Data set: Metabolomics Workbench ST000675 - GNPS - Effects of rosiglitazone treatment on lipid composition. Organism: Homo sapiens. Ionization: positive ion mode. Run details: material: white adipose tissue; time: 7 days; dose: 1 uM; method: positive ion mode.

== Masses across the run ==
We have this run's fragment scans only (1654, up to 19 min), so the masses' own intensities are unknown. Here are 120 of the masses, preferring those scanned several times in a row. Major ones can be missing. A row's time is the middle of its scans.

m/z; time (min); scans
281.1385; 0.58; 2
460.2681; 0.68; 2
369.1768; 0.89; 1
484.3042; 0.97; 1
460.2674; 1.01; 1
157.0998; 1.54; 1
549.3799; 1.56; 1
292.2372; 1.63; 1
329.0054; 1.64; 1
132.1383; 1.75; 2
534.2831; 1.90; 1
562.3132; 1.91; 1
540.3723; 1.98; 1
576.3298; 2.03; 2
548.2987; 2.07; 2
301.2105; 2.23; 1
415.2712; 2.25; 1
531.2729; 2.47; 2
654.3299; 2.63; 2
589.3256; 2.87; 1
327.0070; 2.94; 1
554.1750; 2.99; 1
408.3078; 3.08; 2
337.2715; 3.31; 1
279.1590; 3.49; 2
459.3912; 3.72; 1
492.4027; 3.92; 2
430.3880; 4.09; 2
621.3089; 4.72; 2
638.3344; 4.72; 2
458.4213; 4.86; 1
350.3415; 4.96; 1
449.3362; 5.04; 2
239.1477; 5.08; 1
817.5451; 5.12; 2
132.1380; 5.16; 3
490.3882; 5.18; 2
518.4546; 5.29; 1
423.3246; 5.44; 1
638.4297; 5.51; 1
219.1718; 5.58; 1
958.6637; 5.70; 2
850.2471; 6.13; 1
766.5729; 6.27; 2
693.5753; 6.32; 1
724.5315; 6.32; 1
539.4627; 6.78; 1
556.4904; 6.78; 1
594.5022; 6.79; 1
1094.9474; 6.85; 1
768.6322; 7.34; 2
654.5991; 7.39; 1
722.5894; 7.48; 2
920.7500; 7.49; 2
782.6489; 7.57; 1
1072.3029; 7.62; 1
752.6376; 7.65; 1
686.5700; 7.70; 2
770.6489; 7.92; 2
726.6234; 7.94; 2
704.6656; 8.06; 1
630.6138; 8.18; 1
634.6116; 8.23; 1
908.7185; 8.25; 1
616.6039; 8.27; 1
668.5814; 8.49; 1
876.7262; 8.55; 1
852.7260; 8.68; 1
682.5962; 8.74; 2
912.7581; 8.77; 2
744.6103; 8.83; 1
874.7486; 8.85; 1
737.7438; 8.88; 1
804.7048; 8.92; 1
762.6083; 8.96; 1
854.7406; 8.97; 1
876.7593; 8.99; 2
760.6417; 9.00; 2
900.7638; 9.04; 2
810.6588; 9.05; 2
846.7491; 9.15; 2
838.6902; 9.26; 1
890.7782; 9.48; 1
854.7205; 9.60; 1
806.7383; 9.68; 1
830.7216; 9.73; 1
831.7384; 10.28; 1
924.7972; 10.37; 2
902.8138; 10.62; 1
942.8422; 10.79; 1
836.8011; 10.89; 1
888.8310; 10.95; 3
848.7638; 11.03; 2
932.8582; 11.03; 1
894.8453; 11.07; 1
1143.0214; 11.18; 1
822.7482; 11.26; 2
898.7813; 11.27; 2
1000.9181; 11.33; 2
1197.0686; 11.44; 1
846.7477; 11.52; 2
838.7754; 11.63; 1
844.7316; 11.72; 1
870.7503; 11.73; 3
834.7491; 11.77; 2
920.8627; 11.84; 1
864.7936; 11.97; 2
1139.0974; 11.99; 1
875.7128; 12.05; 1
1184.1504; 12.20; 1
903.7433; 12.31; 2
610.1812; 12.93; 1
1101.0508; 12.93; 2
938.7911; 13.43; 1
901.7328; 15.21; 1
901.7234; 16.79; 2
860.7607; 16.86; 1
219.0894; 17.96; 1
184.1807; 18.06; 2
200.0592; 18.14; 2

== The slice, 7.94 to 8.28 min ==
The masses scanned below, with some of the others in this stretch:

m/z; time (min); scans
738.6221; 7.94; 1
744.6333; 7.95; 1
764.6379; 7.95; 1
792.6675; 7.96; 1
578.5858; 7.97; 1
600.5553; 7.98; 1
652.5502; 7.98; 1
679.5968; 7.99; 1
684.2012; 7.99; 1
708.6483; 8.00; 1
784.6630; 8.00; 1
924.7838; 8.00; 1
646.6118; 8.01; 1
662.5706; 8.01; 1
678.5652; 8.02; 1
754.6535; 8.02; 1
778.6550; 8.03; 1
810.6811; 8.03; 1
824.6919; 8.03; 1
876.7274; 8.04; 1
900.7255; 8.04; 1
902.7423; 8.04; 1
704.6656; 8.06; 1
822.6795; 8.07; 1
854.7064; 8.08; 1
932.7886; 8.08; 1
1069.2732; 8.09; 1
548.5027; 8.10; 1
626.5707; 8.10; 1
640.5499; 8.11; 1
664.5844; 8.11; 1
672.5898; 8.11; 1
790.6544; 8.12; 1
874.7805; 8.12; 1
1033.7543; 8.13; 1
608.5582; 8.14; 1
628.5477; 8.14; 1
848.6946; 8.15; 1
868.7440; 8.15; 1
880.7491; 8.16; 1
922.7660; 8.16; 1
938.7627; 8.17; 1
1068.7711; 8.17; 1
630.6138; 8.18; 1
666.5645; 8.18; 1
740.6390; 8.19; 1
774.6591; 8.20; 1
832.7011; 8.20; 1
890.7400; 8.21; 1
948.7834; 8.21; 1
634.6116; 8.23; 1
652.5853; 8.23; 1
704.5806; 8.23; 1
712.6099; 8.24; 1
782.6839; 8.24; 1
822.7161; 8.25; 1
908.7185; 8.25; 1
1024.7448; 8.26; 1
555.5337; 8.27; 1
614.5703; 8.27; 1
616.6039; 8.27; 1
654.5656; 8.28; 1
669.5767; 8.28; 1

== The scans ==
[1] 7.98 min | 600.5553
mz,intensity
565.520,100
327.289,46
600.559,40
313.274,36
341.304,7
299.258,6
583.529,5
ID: Lipid: DG 16:0_17:0 (C36H70O5, [M+NH4]+). The spectrum gives chain length, not branching or attachment site.
Peak assignments:
  600.559 precursor
  583.529 C36H71O5+ (NH3 lost)
  565.520 C36H69O4+ (H2O + NH3 lost)
  341.304 C21H41O3+
  327.289 C20H39O3+
  313.274 C19H37O3+
  299.258 C18H35O3+

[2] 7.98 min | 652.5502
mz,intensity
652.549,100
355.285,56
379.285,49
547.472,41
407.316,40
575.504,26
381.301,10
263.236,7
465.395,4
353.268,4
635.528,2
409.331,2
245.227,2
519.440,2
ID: [M+NH4]+ of TG 36:2, C39H70O6 (rule-based lipid annotation).
Peak assignments:
  652.549 precursor
  635.528 C39H71O6+ (NH3 lost)
  575.504 C37H67O4+ (C2H7NO2 lost)
  547.472 C35H63O4+ (C4H11NO2 lost)
  465.395 C29H53O4+ (C10H21NO2 lost)
  409.331 C25H45O4+
  407.316 C25H43O4+
  381.301 C23H41O4+
  379.285 C23H39O4+
  355.285 C21H39O4+
  353.268 C21H37O4+
  263.236 C18H31O+

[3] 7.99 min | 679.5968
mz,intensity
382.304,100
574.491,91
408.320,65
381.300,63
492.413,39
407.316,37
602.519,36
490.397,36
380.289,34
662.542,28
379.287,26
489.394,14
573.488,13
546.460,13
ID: Composition C41H79N2O5+; not identified further. Another ion of the same compound would help confirm this.

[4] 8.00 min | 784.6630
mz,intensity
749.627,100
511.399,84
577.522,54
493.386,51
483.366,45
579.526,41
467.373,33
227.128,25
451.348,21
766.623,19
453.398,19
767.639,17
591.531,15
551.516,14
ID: Tentative composition C46H90NO8+. (p = 0.76).
Peak assignments:
  767.639 C46H87O8+ (NH3 lost)
  749.627 C46H85O7+ (H2O + NH3 lost)
  577.522 C37H69O4+
  511.399 C30H55O6+
  483.366 C28H51O6+
  467.373 C28H51O5+
  453.398 C28H53O4+
  227.128 C12H19O4+

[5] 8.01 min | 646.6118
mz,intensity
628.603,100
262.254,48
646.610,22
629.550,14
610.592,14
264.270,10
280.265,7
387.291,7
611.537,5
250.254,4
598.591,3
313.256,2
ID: Likely formula C42H79NO3 ([M+H]+, ion C42H80NO3+). (p = 0.98). Class: Sphingolipids.
Peak assignments:
  646.610 precursor
  628.603 C42H78NO2+ (H2O lost)
  610.592 C42H76NO+ (2 H2O lost)
  280.265 C18H34NO+
  264.270 C18H34N+
  262.254 C18H32N+
  250.254 C17H32N+

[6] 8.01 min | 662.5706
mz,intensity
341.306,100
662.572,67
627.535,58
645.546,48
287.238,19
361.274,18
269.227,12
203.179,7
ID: Level 3: DG 18:0_20:4 | C41H72O5 | [M+NH4]+.
Peak assignments:
  662.572 precursor
  645.546 C41H73O5+ (NH3 lost)
  627.535 C41H71O4+ (H2O + NH3 lost)
  361.274 C23H37O3+
  341.306 C21H41O3+
  287.238 C20H31O+
  269.227 C20H29+
  203.179 C15H23+

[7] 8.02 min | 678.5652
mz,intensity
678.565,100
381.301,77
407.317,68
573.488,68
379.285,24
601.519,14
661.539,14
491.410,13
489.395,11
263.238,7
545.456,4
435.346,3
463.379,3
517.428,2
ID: triacylglycerol; TG 38:3; C41H72O6; [M+NH4]+.
Peak assignments:
  678.565 precursor
  661.539 C41H73O6+ (NH3 lost)
  601.519 C39H69O4+ (C2H7NO2 lost)
  573.488 C37H65O4+ (C4H11NO2 lost)
  545.456 C35H61O4+ (C6H15NO2 lost)
  491.410 C31H55O4+ (C10H21NO2 lost)
  489.395 C31H53O4+ (C10H23NO2 lost)
  407.317 C25H43O4+
  381.301 C23H41O4+
  379.285 C23H39O4+
  263.238 C18H31O+

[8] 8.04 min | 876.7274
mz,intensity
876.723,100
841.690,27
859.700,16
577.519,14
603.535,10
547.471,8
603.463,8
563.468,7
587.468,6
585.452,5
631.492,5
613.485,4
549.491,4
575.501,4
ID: Tentative composition C53H98NO8+.
Peak assignments:
  876.723 precursor
  859.700 C53H95O8+ (NH3 lost)
  841.690 C53H93O7+ (H2O + NH3 lost)
  631.492 C39H67O6+
  603.535 C39H71O4+
  603.463 C37H63O6+
  587.468 C37H63O5+
  577.519 C37H69O4+
  575.501 C37H67O4+
  563.468 C35H63O5+
  549.491 C35H65O4+
  547.471 C35H63O4+

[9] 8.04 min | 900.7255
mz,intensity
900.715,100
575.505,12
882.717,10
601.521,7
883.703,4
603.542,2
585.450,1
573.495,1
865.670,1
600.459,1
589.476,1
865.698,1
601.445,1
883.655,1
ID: Tentative composition C55H98NO8+. (p = 0.54).
Peak assignments:
  883.703 C55H95O8+ (NH3 lost)
  882.717 C55H96NO7+ (H2O lost)
  865.698 C55H93O7+ (H2O + NH3 lost)
  601.521 C39H69O4+
  601.445 C37H61O6+
  585.450 C37H61O5+
  575.505 C37H67O4+

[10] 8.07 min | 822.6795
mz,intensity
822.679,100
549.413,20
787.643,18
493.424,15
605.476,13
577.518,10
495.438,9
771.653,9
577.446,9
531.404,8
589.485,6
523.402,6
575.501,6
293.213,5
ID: Tentative composition C49H92NO8+.
Peak assignments:
  822.679 precursor
  787.643 C49H87O7+ (H2O + NH3 lost)
  605.476 C37H65O6+
  589.485 C37H65O5+
  577.518 C37H69O4+
  577.446 C35H61O6+
  575.501 C37H67O4+
  549.413 C33H57O6+
  523.402 C31H55O6+
  495.438 C31H59O4+
  493.424 C31H57O4+
  293.213 C18H29O3+

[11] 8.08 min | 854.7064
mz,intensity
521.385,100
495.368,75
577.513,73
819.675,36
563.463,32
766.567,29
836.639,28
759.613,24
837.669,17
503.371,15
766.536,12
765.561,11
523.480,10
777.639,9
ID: Tentative composition C47H98N3NaO6P+. Another ion of the same compound would help confirm this.

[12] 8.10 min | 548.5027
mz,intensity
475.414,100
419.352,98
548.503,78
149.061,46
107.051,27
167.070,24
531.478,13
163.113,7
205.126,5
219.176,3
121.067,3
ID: [M+NH4]+ of C35H62O3; probably Irganox 1076, CCCCCCCCCCCCCCCCCCOC(=O)CCc1cc(C(C)(C)C)c(O)c(C(C)(C)C)c1 or a near isomer. (p = 0.90).
Chance of each structure for C35H62O3 [M+NH4]+:
  Irganox 1076, CCCCCCCCCCCCCCCCCCOC(=O)CCc1cc(C(C)(C)C)c(O)c(C(C)(C)C)c1 0.41
  not listed 0.59
Peak assignments:
  548.503 precursor
  531.478 C35H63O3+ (NH3 lost)
  475.414 C31H55O3+ (C4H11N lost)
  419.352 C27H47O3+ (C8H19N lost)
  167.070 C9H11O3+
  163.113 C11H15O+
  149.061 C9H9O2+

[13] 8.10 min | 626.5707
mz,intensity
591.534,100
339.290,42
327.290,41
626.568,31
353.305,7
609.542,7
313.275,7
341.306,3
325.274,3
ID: The fragments point to diacylglycerol: DG 17:0_18:1, C38H72O5, [M+NH4]+.
Peak assignments:
  626.568 precursor
  591.534 C38H71O4+ (H2O + NH3 lost)
  353.305 C22H41O3+
  339.290 C21H39O3+
  327.290 C20H39O3+
  313.275 C19H37O3+

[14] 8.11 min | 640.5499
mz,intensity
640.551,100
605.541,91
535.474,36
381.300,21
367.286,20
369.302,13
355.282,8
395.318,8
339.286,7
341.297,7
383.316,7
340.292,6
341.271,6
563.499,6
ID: Tentative composition C38H74NO6+. (p = 0.68).
Peak assignments:
  640.551 precursor
  535.474 C34H63O4+ (C4H11NO2 lost)
  395.318 C24H43O4+
  383.316 C23H43O4+
  381.300 C23H41O4+
  369.302 C22H41O4+
  367.286 C22H39O4+
  355.282 C21H39O4+
  341.271 C20H37O4+

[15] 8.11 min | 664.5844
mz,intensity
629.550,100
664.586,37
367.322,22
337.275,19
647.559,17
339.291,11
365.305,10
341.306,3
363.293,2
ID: Level 3: DG 38:3 | C41H74O5 | [M+NH4]+. Only the total of carbons and double bonds is known.
Peak assignments:
  664.586 precursor
  647.559 C41H75O5+ (NH3 lost)
  629.550 C41H73O4+ (H2O + NH3 lost)
  367.322 C23H43O3+
  365.305 C23H41O3+
  339.291 C21H39O3+
  337.275 C21H37O3+

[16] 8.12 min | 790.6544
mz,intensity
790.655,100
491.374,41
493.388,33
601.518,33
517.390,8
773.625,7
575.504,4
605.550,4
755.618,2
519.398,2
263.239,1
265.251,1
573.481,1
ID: Tentative composition C48H88NO7+.
Peak assignments:
  790.655 precursor
  773.625 C48H85O7+ (NH3 lost)
  755.618 C48H83O6+ (H2O + NH3 lost)
  605.550 C39H73O4+ (C9H15NO3 lost)
  601.518 C39H69O4+ (C9H19NO3 lost)
  575.504 C37H67O4+
  517.390 C32H53O5+
  493.388 C30H53O5+
  491.374 C30H51O5+

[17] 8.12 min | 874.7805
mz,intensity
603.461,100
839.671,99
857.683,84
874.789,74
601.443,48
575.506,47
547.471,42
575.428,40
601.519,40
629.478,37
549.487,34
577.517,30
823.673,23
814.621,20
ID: triacylglycerol; TG 52:3; C55H100O6; [M+NH4]+. Only the total of carbons and double bonds is known.
Peak assignments:
  874.789 precursor
  601.519 C39H69O4+
  577.517 C37H69O4+
  575.506 C37H67O4+
  549.487 C35H65O4+
  547.471 C35H63O4+

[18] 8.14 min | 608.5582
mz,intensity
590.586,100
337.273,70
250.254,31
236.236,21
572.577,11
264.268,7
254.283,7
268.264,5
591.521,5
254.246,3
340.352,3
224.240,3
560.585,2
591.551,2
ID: Composition C38H74NO4+; not identified further. (p = 0.91).
Peak assignments:
  337.273 C21H37O3+
  268.264 C17H34NO+
  264.268 C18H34N+
  254.283 C17H36N+
  250.254 C17H32N+
  236.236 C16H30N+

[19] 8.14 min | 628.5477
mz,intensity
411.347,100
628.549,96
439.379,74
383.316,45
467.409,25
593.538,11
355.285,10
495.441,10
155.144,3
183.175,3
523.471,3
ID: Level 3: TG 34:0 | C37H70O6 | [M+NH4]+. Only the total of carbons and double bonds is known.
Peak assignments:
  628.549 precursor
  495.441 C31H59O4+ (C6H15NO2 lost)
  467.409 C29H55O4+ (C8H19NO2 lost)
  439.379 C27H51O4+ (C10H23NO2 lost)
  411.347 C25H47O4+
  383.316 C23H43O4+
  355.285 C21H39O4+

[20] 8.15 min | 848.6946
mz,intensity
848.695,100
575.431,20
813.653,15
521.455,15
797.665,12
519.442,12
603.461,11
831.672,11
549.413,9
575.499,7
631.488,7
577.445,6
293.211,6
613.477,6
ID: Tentative composition C51H94NO8+. (p = 0.70).
Peak assignments:
  848.695 precursor
  831.672 C51H91O8+ (NH3 lost)
  603.461 C37H63O6+
  577.445 C35H61O6+
  575.431 C35H59O6+
  549.413 C33H57O6+
  521.455 C33H61O4+
  519.442 C33H59O4+
  293.211 C18H29O3+

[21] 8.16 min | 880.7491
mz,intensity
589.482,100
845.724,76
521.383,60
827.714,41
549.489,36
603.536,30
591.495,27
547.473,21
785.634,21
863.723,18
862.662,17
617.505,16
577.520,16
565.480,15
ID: Tentative composition C53H102NO8+. (p = 0.89).
Peak assignments:
  845.724 C53H97O7+ (H2O + NH3 lost)
  827.714 C53H95O6+ (2 H2O + NH3 lost)
  617.505 C35H69O8+
  603.536 C39H71O4+
  591.495 C37H67O5+
  577.520 C37H69O4+
  565.480 C35H65O5+
  549.489 C35H65O4+
  547.473 C35H63O4+

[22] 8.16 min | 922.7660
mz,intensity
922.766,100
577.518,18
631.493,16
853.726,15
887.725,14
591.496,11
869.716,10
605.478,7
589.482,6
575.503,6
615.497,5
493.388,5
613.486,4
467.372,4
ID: Tentative composition C55H104NO9+. This scan alone may not settle the call.

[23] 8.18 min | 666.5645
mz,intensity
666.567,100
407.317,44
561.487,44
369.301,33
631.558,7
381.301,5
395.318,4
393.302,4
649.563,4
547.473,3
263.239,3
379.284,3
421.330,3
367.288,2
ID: [M+NH4]+ of TG 37:2, C40H72O6 (rule-based lipid annotation).
Peak assignments:
  666.567 precursor
  561.487 C36H65O4+ (C4H11NO2 lost)
  547.473 C35H63O4+ (C5H13NO2 lost)
  421.330 C26H45O4+
  407.317 C25H43O4+
  395.318 C24H43O4+
  393.302 C24H41O4+
  381.301 C23H41O4+
  379.284 C23H39O4+
  369.301 C22H41O4+
  367.288 C22H39O4+
  263.239 C18H31O+

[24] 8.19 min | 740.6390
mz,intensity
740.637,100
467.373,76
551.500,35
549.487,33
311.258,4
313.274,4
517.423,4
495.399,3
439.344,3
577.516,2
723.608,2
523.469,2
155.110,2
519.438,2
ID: Tentative composition C44H86NO7+.
Peak assignments:
  740.637 precursor
  549.487 C35H65O4+ (C9H21NO3 lost)
  467.373 C28H51O5+
  313.274 C19H37O3+
  311.258 C19H35O3+

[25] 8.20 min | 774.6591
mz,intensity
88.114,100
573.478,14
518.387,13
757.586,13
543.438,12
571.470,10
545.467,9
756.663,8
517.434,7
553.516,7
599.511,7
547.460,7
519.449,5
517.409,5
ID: Tentative composition C48H88NO6+.

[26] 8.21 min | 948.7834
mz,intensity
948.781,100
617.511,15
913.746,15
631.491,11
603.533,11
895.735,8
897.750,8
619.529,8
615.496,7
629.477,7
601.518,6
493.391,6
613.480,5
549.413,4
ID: Tentative composition C57H106NO9+.
Peak assignments:
  948.781 precursor
  913.746 C57H101O8+ (H2O + NH3 lost)
  895.735 C57H99O7+ (2 H2O + NH3 lost)
  631.491 C39H67O6+
  619.529 C39H71O5+
  617.511 C39H69O5+
  615.496 C39H67O5+
  603.533 C39H71O4+
  601.518 C39H69O4+
  549.413 C33H57O6+
  493.391 C30H53O5+

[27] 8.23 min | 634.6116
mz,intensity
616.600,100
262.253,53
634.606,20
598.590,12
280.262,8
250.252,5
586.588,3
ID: Likely formula C41H79NO3 ([M+H]+, ion C41H80NO3+). (p = 0.99).
Peak assignments:
  616.600 C41H78NO2+ (H2O lost)
  598.590 C41H76NO+ (2 H2O lost)
  280.262 C18H34NO+
  262.253 C18H32N+
  250.252 C17H32N+

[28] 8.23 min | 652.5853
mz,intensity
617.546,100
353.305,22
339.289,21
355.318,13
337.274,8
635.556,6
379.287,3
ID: DG 37:2, C40H74O5, [M+NH4]+; diacylglycerol by its class-specific fragments. Sum composition; the individual chains are not resolved.
Peak assignments:
  353.305 C22H41O3+
  339.289 C21H39O3+
  337.274 C21H37O3+

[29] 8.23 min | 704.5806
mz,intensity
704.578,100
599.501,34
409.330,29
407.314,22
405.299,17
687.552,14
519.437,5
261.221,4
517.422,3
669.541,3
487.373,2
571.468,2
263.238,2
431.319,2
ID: Likely formula C43H74O6 ([M+NH4]+, ion C43H78NO6+). (p = 0.96).
Peak assignments:
  704.578 precursor
  599.501 C39H67O4+ (C4H11NO2 lost)
  431.319 C27H43O4+
  409.330 C25H45O4+
  407.314 C25H43O4+
  405.299 C25H41O4+
  263.238 C18H31O+
  261.221 C18H29O+

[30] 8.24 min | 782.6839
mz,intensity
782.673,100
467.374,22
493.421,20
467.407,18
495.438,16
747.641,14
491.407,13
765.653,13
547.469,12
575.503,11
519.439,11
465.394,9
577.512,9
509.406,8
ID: Tentative composition C47H92NO7+. This scan alone may not settle the call.

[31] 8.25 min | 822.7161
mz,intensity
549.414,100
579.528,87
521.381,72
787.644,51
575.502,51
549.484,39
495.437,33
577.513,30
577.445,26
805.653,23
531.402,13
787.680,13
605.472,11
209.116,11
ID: Unassigned.

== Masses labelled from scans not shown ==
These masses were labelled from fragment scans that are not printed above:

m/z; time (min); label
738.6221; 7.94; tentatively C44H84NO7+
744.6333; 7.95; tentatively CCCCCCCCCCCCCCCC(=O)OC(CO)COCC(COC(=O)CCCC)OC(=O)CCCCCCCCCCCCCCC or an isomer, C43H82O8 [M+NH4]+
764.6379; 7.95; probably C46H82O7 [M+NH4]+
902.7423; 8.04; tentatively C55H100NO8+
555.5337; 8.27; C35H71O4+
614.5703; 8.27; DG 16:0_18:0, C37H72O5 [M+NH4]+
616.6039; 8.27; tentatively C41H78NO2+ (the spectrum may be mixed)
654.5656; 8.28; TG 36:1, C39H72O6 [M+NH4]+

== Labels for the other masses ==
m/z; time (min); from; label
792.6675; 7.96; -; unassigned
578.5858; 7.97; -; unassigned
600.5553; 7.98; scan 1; DG 16:0_17:0, C36H70O5 [M+NH4]+
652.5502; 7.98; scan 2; TG 36:2, C39H70O6 [M+NH4]+
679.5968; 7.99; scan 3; probably C41H79N2O5+
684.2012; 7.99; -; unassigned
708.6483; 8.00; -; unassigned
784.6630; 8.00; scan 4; tentatively C46H90NO8+
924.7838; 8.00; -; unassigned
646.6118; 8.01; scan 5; probably C42H79NO3 [M+H]+
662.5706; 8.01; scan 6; DG 18:0_20:4, C41H72O5 [M+NH4]+
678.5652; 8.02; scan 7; TG 38:3, C41H72O6 [M+NH4]+
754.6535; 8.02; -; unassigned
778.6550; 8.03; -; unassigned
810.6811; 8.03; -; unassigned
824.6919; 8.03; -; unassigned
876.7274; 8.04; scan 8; tentatively C53H98NO8+
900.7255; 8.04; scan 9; tentatively C55H98NO8+
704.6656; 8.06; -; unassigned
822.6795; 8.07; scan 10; tentatively C49H92NO8+
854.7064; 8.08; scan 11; tentatively C47H98N3NaO6P+
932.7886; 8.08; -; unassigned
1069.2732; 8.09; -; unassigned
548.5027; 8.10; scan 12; likely Irganox 1076 or an isomer, C35H62O3 [M+NH4]+, usually a lab contaminant
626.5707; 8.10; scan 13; DG 17:0_18:1, C38H72O5 [M+NH4]+
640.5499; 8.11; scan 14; tentatively C38H74NO6+
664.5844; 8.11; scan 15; DG 38:3, C41H74O5 [M+NH4]+
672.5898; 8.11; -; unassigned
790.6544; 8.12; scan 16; tentatively C48H88NO7+
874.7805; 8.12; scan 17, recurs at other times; TG 52:3, C55H100O6 [M+NH4]+ (perhaps background, or a peak's tail)
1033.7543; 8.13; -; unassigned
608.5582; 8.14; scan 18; C38H74NO4+
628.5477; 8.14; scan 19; TG 34:0, C37H70O6 [M+NH4]+
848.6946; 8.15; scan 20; tentatively C51H94NO8+
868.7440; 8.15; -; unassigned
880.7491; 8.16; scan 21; tentatively C53H102NO8+
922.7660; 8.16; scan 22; tentatively C55H104NO9+
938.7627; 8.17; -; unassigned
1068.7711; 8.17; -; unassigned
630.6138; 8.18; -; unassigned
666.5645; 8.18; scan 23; TG 37:2, C40H72O6 [M+NH4]+
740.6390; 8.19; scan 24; tentatively C44H86NO7+
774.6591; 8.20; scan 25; tentatively C48H88NO6+
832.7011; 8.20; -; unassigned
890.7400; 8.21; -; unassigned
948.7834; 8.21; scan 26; tentatively C57H106NO9+
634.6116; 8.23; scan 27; probably C41H79NO3 [M+H]+
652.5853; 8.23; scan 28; DG 37:2, C40H74O5 [M+NH4]+
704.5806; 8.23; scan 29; probably C43H74O6 [M+NH4]+
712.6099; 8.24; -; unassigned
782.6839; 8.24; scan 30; tentatively C47H92NO7+
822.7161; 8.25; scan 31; unassigned
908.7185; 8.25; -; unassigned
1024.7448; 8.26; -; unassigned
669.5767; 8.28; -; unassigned